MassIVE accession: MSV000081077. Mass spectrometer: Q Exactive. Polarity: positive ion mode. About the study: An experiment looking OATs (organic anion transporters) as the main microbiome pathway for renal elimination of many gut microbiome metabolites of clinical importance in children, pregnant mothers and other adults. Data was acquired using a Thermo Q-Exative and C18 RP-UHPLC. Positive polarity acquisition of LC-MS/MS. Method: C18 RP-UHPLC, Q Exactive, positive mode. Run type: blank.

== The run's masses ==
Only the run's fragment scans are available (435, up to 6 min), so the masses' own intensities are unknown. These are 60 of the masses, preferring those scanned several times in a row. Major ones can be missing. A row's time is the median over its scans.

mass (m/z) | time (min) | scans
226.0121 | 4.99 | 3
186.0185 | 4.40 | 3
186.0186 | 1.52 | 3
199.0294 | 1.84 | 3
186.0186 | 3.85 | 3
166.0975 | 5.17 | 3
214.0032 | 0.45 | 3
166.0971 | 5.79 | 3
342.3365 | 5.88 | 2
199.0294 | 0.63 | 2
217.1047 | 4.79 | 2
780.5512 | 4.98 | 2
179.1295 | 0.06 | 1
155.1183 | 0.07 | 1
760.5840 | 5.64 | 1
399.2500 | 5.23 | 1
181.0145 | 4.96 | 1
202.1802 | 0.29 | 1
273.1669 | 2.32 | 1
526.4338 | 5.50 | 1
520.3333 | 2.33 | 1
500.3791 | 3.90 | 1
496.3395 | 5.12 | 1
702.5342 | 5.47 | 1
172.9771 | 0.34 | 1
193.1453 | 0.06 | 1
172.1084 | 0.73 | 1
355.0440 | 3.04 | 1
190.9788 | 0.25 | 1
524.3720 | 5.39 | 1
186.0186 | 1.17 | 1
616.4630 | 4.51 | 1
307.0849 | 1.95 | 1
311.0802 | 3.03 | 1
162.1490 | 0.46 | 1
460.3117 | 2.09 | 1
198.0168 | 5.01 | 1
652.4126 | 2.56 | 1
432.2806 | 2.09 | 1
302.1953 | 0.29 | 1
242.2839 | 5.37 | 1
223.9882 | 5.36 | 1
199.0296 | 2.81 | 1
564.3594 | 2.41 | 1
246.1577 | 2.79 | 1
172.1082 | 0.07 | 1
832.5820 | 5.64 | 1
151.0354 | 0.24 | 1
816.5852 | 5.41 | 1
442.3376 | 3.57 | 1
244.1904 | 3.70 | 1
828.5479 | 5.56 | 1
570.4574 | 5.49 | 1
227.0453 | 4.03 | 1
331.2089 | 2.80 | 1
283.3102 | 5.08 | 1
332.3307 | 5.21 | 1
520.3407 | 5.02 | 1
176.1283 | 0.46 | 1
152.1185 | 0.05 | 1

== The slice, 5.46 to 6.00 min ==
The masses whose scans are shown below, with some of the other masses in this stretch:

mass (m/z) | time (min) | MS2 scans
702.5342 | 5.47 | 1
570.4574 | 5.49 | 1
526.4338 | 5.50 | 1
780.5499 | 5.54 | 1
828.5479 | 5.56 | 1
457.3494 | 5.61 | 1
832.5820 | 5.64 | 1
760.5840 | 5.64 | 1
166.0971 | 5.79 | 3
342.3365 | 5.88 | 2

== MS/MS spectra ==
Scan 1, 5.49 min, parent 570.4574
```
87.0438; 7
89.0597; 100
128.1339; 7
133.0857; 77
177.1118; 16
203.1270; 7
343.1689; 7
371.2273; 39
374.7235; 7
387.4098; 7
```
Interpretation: Likely formula C29H60O9 ([M+NH4]+, ion C29H64NO9+). Estimated probability 0.93.
Ranked candidates for C29H60O9 [M+NH4]+:
- 0.26 CCCCCCCCCCCC(C)OCCOCCOCCOCCOCCOCCOCCOCCO
- 0.14 CCCCCCCCCCCCCOCCOCCOCCOCCOCCOCCOCCOCCO
- 0.04 CCCCCCCCCCC(CC)OCCOCCOCCOCCOCCOCCOCCOCCO (in silico)
- 0.03 CCCCCCC(CCCCCC)OCCOCCOCCOCCOCCOCCOCCOCCO (in silico)
- 0.53 something else

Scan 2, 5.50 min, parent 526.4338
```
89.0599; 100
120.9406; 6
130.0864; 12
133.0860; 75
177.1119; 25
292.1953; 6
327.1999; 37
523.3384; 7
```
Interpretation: Likely formula C27H56O8 ([M+NH4]+, ion C27H60NO8+). Estimated probability 0.97.
Ranked candidates for C27H56O8 [M+NH4]+:
- 0.19 CCCCCCCCCCCCCOCCOCCOCCOCCOCCOCCOCCO
- 0.10 CCCCCCCCCCCC(C)OCCOCCOCCOCCOCCOCCOCCO (in silico)
- 0.71 something else

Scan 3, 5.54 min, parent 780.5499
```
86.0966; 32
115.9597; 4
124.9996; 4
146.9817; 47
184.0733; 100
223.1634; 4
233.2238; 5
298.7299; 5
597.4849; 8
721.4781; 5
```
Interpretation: The ion is C42H80NNaO8P+. Estimated probability 0.99.

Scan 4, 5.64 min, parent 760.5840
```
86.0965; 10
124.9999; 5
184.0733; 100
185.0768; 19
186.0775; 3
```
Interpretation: [M+H]+ of PC 34:1, C42H82NO8P (rule-based lipid annotation).

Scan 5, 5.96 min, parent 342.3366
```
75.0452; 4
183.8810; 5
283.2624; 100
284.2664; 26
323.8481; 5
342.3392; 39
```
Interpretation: The ion is C21H44NO2+. Estimated probability 0.99.

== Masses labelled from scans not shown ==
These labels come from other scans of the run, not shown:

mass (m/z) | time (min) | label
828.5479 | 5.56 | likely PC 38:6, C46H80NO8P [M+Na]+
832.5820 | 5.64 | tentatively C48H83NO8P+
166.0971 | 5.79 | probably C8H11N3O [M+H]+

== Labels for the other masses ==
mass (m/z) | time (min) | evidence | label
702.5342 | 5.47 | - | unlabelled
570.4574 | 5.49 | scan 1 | probably C29H60O9 [M+NH4]+
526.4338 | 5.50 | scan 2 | probably C27H56O8 [M+NH4]+
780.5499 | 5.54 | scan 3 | C42H80NNaO8P+
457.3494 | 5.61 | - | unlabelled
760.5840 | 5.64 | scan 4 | PC 34:1, C42H82NO8P [M+H]+
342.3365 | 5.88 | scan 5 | C21H44NO2+